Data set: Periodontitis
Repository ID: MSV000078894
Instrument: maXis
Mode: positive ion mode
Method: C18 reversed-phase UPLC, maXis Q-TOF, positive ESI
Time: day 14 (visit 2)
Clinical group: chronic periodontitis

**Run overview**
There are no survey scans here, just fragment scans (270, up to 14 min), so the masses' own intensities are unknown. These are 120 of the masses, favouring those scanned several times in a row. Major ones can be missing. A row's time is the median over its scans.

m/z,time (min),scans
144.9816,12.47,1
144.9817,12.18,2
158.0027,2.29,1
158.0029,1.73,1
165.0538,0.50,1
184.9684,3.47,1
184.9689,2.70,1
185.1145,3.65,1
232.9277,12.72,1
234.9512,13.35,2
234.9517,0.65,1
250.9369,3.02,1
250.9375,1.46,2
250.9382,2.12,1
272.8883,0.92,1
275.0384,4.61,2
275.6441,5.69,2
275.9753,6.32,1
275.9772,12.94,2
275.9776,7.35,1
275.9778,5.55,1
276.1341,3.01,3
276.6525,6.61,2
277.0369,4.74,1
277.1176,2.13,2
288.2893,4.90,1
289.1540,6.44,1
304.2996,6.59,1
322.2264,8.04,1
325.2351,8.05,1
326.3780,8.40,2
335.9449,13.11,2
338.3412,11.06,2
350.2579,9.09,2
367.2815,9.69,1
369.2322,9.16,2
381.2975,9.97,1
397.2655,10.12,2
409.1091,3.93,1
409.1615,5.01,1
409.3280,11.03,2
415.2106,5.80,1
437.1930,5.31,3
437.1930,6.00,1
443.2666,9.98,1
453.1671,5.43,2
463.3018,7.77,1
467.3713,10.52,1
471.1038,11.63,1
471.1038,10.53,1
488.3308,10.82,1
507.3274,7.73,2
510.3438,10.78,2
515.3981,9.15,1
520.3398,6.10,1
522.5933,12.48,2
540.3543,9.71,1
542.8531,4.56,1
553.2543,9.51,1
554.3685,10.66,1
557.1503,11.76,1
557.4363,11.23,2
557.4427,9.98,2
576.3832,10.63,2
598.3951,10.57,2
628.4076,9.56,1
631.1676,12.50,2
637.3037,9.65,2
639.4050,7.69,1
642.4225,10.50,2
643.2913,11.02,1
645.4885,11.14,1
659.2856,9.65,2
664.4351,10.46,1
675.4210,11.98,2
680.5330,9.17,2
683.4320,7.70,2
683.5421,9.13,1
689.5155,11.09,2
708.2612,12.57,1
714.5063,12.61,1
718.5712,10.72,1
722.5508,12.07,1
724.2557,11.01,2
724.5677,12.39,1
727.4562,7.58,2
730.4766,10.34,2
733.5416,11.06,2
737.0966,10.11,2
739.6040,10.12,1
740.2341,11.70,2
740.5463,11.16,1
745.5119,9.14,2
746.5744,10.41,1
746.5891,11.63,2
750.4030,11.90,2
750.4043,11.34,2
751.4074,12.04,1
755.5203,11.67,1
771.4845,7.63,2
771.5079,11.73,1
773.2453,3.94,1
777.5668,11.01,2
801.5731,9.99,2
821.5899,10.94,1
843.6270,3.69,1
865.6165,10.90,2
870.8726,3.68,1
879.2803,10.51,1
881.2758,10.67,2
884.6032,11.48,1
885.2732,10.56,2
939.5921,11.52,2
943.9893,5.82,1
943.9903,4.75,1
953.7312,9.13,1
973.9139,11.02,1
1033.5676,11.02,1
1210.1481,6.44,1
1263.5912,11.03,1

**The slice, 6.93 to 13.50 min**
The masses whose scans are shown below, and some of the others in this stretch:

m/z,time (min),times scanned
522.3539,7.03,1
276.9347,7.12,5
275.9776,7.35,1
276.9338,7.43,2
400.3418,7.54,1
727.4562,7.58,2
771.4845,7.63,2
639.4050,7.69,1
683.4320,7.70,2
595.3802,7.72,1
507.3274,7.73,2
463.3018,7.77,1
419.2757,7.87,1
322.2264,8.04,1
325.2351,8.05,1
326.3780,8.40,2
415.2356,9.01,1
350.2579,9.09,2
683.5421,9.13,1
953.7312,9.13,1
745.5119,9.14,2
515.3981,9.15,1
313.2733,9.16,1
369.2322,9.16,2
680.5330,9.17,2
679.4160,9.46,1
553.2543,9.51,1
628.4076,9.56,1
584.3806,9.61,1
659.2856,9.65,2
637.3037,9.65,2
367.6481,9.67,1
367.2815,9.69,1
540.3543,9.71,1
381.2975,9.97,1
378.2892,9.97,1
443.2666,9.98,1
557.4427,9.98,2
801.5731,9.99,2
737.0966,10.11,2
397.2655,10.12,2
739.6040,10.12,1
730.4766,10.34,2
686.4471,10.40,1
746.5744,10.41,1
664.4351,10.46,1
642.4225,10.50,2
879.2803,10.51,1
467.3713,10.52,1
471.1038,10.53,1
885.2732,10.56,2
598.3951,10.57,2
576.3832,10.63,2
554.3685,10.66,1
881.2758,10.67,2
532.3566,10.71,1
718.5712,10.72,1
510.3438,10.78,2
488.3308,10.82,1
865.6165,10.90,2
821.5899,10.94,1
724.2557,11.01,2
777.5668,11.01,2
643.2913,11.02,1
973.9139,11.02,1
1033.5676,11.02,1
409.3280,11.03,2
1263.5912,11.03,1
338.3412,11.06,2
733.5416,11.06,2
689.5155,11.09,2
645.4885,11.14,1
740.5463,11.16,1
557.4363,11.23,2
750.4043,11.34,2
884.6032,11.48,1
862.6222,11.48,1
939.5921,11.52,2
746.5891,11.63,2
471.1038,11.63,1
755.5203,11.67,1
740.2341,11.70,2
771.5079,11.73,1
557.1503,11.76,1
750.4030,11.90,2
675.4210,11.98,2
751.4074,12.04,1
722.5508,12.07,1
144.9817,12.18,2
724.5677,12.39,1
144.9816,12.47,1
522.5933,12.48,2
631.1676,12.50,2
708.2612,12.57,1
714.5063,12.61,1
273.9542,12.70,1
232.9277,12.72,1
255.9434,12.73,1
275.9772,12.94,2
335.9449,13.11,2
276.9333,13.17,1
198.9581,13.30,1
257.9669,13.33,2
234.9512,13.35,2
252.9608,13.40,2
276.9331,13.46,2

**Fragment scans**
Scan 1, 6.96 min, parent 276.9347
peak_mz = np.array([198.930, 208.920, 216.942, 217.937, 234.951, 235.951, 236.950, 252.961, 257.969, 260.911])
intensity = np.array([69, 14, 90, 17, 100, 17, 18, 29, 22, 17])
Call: Reads as inorganic or metal-containing ion. Estimated probability 0.80.

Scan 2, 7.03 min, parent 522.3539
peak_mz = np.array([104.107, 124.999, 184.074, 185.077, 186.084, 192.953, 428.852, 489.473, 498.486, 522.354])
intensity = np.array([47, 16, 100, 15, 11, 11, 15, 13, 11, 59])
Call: lysophosphatidylcholine; LPC 18:1; C26H52NO7P; [M+H]+.
Peak formulas, by exact mass:
- 104.107 C5H14NO+
- 124.999 C2H6O4P+
- 522.354 C26H53NO7P+ (precursor)

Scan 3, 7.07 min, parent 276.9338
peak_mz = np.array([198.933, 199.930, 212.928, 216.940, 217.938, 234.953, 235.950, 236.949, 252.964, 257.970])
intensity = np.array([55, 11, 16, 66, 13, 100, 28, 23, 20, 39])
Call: Reads as inorganic or metal-containing ion. Estimated probability 0.80.

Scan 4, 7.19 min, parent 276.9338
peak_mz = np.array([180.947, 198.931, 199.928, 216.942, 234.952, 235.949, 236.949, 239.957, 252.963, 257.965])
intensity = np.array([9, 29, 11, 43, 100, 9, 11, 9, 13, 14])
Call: Reads as inorganic or metal-containing ion. Estimated probability 0.80.

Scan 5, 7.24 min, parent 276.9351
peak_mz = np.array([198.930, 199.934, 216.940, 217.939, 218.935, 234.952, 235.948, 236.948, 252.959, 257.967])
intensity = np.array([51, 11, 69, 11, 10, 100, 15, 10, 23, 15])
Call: Reads as inorganic or metal-containing ion. Estimated probability 0.80.

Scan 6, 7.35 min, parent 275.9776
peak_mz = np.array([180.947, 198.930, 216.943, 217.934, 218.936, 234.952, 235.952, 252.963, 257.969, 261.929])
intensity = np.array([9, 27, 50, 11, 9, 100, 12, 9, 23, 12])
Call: Reads as inorganic or metal-containing ion. Estimated probability 0.80.

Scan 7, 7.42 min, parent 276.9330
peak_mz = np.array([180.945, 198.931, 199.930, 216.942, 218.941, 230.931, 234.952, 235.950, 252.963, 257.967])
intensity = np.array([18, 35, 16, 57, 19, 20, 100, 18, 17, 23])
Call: Reads as inorganic or metal-containing ion. Estimated probability 0.80.

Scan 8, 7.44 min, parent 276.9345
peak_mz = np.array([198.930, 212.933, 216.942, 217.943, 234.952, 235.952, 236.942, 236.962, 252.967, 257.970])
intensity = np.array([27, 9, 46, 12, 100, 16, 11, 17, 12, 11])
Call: Reads as inorganic or metal-containing ion. Estimated probability 0.80.

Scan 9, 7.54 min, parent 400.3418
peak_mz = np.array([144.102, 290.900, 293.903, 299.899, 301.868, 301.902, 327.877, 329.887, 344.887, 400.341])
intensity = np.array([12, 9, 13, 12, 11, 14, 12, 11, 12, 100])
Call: Tentative composition C23H46NO4+. A better scan would help confirm this.

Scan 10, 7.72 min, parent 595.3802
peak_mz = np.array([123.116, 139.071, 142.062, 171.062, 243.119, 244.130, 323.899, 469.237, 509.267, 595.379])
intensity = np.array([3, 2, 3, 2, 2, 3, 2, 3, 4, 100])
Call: Tentative composition C33H55O9+. A better scan would help confirm this.

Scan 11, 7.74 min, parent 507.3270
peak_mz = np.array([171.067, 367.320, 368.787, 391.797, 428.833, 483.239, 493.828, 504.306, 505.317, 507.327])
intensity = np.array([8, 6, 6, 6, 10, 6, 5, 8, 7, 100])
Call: Tentative composition C29H47O7+. A better scan would help confirm this.

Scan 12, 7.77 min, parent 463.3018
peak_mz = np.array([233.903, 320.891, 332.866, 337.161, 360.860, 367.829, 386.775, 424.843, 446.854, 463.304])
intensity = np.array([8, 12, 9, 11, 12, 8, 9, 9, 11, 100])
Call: Tentative composition C27H43O6+. A better scan would help confirm this.

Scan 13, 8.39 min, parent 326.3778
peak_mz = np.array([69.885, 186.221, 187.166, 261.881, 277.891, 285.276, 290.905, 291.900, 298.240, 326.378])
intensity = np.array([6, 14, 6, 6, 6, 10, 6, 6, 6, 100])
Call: Tentatively Didecyl-dimethylammonium, CCCCCCCCCC[N+](C)(C)CCCCCCCCCC or a related isomer (C22H48N, [M]+).

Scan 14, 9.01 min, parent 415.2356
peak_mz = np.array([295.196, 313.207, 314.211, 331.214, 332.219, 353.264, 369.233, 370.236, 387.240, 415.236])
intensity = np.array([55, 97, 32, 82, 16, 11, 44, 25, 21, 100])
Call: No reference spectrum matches. Candidate ion formulas, none certain: C22H31N4O4+ 0.14. Precursor loses CO to 387.240, CH2O2 to 369.233.

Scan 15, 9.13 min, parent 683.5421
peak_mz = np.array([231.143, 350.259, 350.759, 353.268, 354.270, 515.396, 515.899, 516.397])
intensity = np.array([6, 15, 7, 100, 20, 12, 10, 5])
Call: The ion is C38H76NaO8+. Estimated probability 0.99.

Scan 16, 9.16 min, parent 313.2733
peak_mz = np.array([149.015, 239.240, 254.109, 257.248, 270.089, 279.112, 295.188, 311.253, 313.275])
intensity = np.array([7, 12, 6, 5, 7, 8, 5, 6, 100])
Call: Tentative composition C19H37O3+.

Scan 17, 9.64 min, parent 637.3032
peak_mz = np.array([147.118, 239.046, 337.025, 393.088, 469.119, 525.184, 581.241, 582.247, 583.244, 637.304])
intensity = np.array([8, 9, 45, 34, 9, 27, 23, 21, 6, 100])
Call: Tentative composition C33H51O8P2+. Estimated probability 0.58.
Ranked candidates for C33H50O8P2 [M+H]+:
- CC(C)(C)c1ccc(OP2(=O)OCC3(CO2)COP(=O)(Oc2ccc(C(C)(C)C)cc2C(C)(C)C)OC3)c(C(C)(C)C)c1: 0.47
- not listed: 0.53
Peak formulas, by exact mass:
- 147.118 C11H15+
- 393.088 C15H23O8P2+
- 469.119 C21H27O8P2+ (loss of C12H24)
- 525.184 C25H35O8P2+ (loss of C8H16)
- 581.241 C29H43O8P2+ (loss of C4H8)
- 637.304 C33H51O8P2+ (precursor)

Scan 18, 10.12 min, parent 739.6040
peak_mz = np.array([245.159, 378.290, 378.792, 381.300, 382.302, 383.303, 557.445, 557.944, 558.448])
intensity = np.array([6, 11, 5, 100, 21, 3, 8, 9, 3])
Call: The ion is C42H84NaO8+. Estimated probability 0.97.

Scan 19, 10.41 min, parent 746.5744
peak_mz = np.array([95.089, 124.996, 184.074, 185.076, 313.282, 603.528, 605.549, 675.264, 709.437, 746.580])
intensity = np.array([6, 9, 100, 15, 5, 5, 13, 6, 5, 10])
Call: The ion is C41H81NO8P+. Estimated probability 1.00. Likely class: Glycerophospholipids.
Peak formulas, by exact mass:
- 184.074 C5H15NO4P+
- 605.549 C39H73O4+ (loss of C2H8NO4P)

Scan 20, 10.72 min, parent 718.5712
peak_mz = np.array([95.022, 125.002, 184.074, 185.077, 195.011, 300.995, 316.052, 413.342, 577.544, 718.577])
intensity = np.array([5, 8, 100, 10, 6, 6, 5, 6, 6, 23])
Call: The ion is C40H81NO7P+. Estimated probability 1.00. Likely class: Glycerophospholipids.

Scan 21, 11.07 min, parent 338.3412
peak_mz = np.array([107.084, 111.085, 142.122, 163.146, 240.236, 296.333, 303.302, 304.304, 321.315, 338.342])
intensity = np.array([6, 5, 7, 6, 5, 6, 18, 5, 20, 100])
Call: Probably FA 22:1 amide, C22H43NO, as [M+H]+.

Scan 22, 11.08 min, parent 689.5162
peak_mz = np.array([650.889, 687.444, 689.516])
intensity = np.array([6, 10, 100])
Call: Tentative composition C38H74O8P+. A better scan would help confirm this.

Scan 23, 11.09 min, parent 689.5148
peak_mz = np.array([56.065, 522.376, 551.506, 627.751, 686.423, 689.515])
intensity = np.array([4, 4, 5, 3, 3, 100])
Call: Tentative composition C38H74O8P+. A better scan would help confirm this.

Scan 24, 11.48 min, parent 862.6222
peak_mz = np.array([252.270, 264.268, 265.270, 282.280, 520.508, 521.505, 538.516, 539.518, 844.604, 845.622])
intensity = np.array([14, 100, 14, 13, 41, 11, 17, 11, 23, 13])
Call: Ion C46H88NO13+, likely [M+H]+ of C46H87NO13; structure open. Estimated probability 0.92. Likely class: Sphingolipids. A better scan would help confirm this.
Peak formulas, by exact mass:
- 252.270 C17H34N+
- 264.268 C18H34N+
- 282.280 C18H36NO+
- 520.508 C34H66NO2+
- 538.516 C34H68NO3+

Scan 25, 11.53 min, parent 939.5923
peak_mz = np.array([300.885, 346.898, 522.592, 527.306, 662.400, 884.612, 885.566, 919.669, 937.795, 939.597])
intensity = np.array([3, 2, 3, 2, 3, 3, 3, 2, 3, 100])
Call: Tentative composition C56H84NaO10+. A better scan would help confirm this.

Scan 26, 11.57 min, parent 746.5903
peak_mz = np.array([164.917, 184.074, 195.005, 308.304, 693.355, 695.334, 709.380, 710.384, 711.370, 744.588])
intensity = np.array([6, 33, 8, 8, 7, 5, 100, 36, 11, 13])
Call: Tentative composition C41H82N2O7P+. What was isolated is the M+1 isotope of that ion.

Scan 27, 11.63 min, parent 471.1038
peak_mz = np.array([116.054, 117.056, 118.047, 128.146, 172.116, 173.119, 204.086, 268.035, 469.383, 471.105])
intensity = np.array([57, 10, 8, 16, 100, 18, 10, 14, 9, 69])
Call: Likely aluminium adduct ion: AlC17H25O12Na+. Estimated probability 0.61.

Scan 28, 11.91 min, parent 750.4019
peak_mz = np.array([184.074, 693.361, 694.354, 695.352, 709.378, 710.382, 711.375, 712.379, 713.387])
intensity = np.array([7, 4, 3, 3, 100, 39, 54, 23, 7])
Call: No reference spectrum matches. Candidate ion formulas, none certain: C46H56NO8+ 0.25.

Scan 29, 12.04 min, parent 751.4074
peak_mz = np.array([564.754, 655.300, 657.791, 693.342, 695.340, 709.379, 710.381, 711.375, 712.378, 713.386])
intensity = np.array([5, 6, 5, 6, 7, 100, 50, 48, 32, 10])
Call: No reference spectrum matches. No confident formula.

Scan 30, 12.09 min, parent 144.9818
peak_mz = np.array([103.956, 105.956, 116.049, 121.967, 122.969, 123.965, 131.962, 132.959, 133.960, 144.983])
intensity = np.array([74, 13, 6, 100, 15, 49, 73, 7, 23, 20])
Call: Reads as inorganic or metal-containing ion. Estimated probability 0.80.

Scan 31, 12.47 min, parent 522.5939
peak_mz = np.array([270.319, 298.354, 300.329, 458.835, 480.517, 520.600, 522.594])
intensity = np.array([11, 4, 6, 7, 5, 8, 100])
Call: Tentative composition C36H76N+. A better scan would help confirm this.

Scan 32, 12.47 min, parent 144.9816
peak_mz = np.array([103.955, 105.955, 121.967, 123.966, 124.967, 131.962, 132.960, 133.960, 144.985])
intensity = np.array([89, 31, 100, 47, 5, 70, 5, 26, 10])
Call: Reads as inorganic or metal-containing ion. Estimated probability 0.80.

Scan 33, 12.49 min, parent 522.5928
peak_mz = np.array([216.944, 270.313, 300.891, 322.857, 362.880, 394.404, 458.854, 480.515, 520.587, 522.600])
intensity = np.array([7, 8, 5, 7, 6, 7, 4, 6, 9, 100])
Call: Tentative composition C36H76N+. A better scan would help confirm this.

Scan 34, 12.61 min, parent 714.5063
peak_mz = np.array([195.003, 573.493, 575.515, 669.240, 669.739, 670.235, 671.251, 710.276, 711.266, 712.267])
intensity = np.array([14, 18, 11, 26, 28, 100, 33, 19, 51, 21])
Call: Tentative composition C39H73NO8P+. Some main peaks are unassigned, so the spectrum may be mixed.

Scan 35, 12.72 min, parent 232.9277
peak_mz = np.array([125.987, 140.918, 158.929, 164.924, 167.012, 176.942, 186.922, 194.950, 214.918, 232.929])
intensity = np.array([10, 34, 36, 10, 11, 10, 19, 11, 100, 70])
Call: Reads as inorganic or metal-containing ion. A better scan would help confirm this. Estimated probability 0.78.

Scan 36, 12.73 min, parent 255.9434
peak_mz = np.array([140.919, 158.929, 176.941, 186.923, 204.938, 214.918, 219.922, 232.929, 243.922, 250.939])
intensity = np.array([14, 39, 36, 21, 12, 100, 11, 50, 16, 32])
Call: Reads as inorganic or metal-containing ion. A better scan would help confirm this. Estimated probability 0.67.

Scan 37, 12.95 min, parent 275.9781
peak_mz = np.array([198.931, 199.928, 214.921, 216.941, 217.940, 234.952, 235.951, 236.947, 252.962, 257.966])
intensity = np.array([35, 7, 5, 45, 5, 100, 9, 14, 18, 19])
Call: Reads as inorganic or metal-containing ion. Estimated probability 0.80.

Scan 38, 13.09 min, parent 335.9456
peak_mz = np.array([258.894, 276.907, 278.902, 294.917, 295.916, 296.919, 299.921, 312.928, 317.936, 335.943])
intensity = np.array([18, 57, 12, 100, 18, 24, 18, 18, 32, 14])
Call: Reads as inorganic or metal-containing ion. A better scan would help confirm this. Estimated probability 0.78.

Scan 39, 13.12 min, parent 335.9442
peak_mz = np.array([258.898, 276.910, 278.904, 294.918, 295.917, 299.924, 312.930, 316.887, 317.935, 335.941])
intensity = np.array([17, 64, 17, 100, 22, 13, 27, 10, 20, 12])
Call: Reads as inorganic or metal-containing ion. Estimated probability 0.80.

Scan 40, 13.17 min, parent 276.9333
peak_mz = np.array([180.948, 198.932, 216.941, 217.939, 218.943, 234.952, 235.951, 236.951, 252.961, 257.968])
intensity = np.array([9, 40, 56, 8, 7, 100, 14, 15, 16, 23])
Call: Reads as inorganic or metal-containing ion. Estimated probability 0.80.

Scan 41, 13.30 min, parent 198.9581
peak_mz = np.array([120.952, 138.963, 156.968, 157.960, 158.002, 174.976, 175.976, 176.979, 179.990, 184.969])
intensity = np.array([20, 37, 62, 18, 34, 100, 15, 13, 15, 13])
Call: Reads as inorganic or metal-containing ion. Estimated probability 0.80.

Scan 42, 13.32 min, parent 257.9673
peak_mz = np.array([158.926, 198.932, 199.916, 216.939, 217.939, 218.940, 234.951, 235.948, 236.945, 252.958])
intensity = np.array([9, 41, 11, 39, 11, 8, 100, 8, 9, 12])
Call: Reads as inorganic or metal-containing ion. Estimated probability 0.80.

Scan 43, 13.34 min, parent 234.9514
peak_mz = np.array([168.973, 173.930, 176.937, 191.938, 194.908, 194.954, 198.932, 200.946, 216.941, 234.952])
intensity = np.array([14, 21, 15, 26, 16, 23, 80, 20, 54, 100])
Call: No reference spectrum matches. No confident formula. Precursor loses H2O to 216.941, 2 H2O to 198.932.

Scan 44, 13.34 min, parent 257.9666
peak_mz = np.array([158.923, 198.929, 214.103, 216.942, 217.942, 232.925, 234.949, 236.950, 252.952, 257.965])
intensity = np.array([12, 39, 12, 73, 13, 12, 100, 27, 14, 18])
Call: Reads as inorganic or metal-containing ion. A better scan would help confirm this. Estimated probability 0.78.

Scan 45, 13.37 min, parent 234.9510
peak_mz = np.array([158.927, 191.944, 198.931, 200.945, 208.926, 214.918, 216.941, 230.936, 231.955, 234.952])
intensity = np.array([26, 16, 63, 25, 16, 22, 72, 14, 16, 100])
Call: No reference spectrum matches. No confident formula. Precursor loses H2O to 216.941, 2 H2O to 198.931.

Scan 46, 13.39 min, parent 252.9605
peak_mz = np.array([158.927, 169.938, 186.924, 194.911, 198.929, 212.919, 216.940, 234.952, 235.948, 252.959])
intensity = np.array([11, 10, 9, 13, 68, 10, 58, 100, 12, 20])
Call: Reads as inorganic or metal-containing ion. A better scan would help confirm this. Estimated probability 0.76.

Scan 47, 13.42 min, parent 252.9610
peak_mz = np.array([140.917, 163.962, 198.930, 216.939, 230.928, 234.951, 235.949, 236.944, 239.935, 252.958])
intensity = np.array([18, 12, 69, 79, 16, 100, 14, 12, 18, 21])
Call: Reads as inorganic or metal-containing ion. A better scan would help confirm this. Estimated probability 0.78.

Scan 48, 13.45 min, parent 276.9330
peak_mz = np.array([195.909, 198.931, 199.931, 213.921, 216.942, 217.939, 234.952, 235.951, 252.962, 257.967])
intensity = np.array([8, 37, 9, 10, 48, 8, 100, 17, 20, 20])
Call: Reads as inorganic or metal-containing ion. Estimated probability 0.80.

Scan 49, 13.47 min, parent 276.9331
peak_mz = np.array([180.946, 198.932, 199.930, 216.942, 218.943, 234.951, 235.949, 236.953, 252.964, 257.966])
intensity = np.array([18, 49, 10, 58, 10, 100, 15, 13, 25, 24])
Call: Reads as inorganic or metal-containing ion. Estimated probability 0.80.

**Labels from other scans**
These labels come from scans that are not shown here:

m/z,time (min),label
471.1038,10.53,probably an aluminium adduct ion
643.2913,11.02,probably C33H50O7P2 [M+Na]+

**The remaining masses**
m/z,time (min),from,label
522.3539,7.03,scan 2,"LPC 18:1, C26H52NO7P [M+H]+"
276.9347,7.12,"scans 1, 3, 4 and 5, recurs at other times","probably an inorganic or metal-containing ion (perhaps background, or a peak's tail)"
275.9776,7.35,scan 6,probably an inorganic or metal-containing ion
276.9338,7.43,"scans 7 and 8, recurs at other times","probably an inorganic or metal-containing ion (perhaps background, or a peak's tail)"
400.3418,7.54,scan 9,tentatively C23H46NO4+
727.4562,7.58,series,"probably a PEG-type polymer or detergent, one of a series 44.026 Da apart in neutral mass"
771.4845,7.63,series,"probably a PEG-type polymer or detergent, one of a series 44.026 Da apart in neutral mass"
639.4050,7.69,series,"probably a PEG-type polymer or detergent, one of a series 44.026 Da apart in neutral mass"
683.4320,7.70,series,"probably a PEG-type polymer or detergent, one of a series 44.026 Da apart in neutral mass"
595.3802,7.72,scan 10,"tentatively C33H55O9+, in a PEG-type series, so probably a contaminant"
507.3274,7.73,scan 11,tentatively C29H47O7+
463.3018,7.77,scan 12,tentatively C27H43O6+
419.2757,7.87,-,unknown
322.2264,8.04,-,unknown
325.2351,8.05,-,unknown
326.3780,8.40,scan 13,"tentatively Didecyl-dimethylammonium or an isomer, C22H48N [M]+, usually a lab contaminant"
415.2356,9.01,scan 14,unknown
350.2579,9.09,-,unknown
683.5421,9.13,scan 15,C38H76NaO8+
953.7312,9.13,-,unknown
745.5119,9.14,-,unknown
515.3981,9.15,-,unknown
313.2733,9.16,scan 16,tentatively C19H37O3+
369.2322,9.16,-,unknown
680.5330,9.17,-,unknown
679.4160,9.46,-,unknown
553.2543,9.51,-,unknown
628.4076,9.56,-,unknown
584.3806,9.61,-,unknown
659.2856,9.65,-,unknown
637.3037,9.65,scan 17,tentatively C33H51O8P2+
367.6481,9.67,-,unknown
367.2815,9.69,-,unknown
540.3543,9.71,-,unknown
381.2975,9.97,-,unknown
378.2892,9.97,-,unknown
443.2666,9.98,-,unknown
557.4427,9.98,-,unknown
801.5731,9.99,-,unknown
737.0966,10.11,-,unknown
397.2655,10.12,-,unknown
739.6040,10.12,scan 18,C42H84NaO8+
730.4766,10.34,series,"probably a PEG-type polymer or detergent, one of a series 44.026 Da apart in neutral mass"
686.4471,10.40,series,"probably a PEG-type polymer or detergent, one of a series 44.026 Da apart in neutral mass"
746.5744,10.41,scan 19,C41H81NO8P+
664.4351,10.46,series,"probably a PEG-type polymer or detergent, one of a series 44.026 Da apart in neutral mass"
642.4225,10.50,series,"probably a PEG-type polymer or detergent, one of a series 44.026 Da apart in neutral mass"
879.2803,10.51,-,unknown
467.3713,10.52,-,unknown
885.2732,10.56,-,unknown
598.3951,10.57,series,"probably a PEG-type polymer or detergent, one of a series 44.026 Da apart in neutral mass"
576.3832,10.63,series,"probably a PEG-type polymer or detergent, one of a series 44.026 Da apart in neutral mass"
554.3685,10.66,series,"probably a PEG-type polymer or detergent, one of a series 44.026 Da apart in neutral mass"
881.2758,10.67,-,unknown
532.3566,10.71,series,"probably a PEG-type polymer or detergent, one of a series 44.026 Da apart in neutral mass"
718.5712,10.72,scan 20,C40H81NO7P+
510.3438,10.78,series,"probably a PEG-type polymer or detergent, one of a series 44.026 Da apart in neutral mass"
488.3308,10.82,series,"probably a PEG-type polymer or detergent, one of a series 44.026 Da apart in neutral mass"
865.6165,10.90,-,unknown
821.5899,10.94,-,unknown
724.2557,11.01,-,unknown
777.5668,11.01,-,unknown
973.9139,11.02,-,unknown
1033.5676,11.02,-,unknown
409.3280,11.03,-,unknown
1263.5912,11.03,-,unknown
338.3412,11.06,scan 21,"likely FA 22:1 amide, C22H43NO [M+H]+, usually a lab contaminant"
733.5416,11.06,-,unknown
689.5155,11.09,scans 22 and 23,tentatively C38H74O8P+
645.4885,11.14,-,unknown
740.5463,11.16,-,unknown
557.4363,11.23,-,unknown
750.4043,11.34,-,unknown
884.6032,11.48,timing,probably [M+Na]+ of the molecule that gives 862.6222 (C46H87NO13)
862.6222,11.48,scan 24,probably C46H87NO13 [M+H]+
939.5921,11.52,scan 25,tentatively C56H84NaO10+
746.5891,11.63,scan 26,perhaps an isotope peak of C41H82N2O7P+
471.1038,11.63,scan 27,probably an aluminium adduct ion
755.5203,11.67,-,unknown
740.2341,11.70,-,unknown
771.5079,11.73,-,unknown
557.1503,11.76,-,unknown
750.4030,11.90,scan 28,unknown
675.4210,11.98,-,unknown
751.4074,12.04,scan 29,unknown
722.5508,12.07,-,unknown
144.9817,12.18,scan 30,probably an inorganic or metal-containing ion
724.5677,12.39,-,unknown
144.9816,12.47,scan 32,probably an inorganic or metal-containing ion
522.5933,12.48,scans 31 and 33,tentatively C36H76N+
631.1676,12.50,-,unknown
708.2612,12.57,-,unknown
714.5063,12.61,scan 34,tentatively C39H73NO8P+ (the spectrum may be mixed)
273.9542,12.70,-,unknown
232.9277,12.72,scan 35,probably an inorganic or metal-containing ion
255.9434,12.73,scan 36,probably an inorganic or metal-containing ion
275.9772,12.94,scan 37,probably an inorganic or metal-containing ion
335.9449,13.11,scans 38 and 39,probably an inorganic or metal-containing ion
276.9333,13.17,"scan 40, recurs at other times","probably an inorganic or metal-containing ion (perhaps background, or a peak's tail)"
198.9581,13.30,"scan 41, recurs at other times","probably an inorganic or metal-containing ion (perhaps background, or a peak's tail)"
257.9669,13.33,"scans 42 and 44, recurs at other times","probably an inorganic or metal-containing ion (perhaps background, or a peak's tail)"
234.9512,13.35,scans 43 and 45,unknown
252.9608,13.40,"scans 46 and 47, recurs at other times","probably an inorganic or metal-containing ion (perhaps background, or a peak's tail)"
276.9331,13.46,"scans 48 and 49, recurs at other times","probably an inorganic or metal-containing ion (perhaps background, or a peak's tail)"

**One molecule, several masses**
- At 11.48 min, 2 masses probably come from one molecule, C46H87NO13: 862.6222 [M+H]+ and 884.6032 [M+Na]+.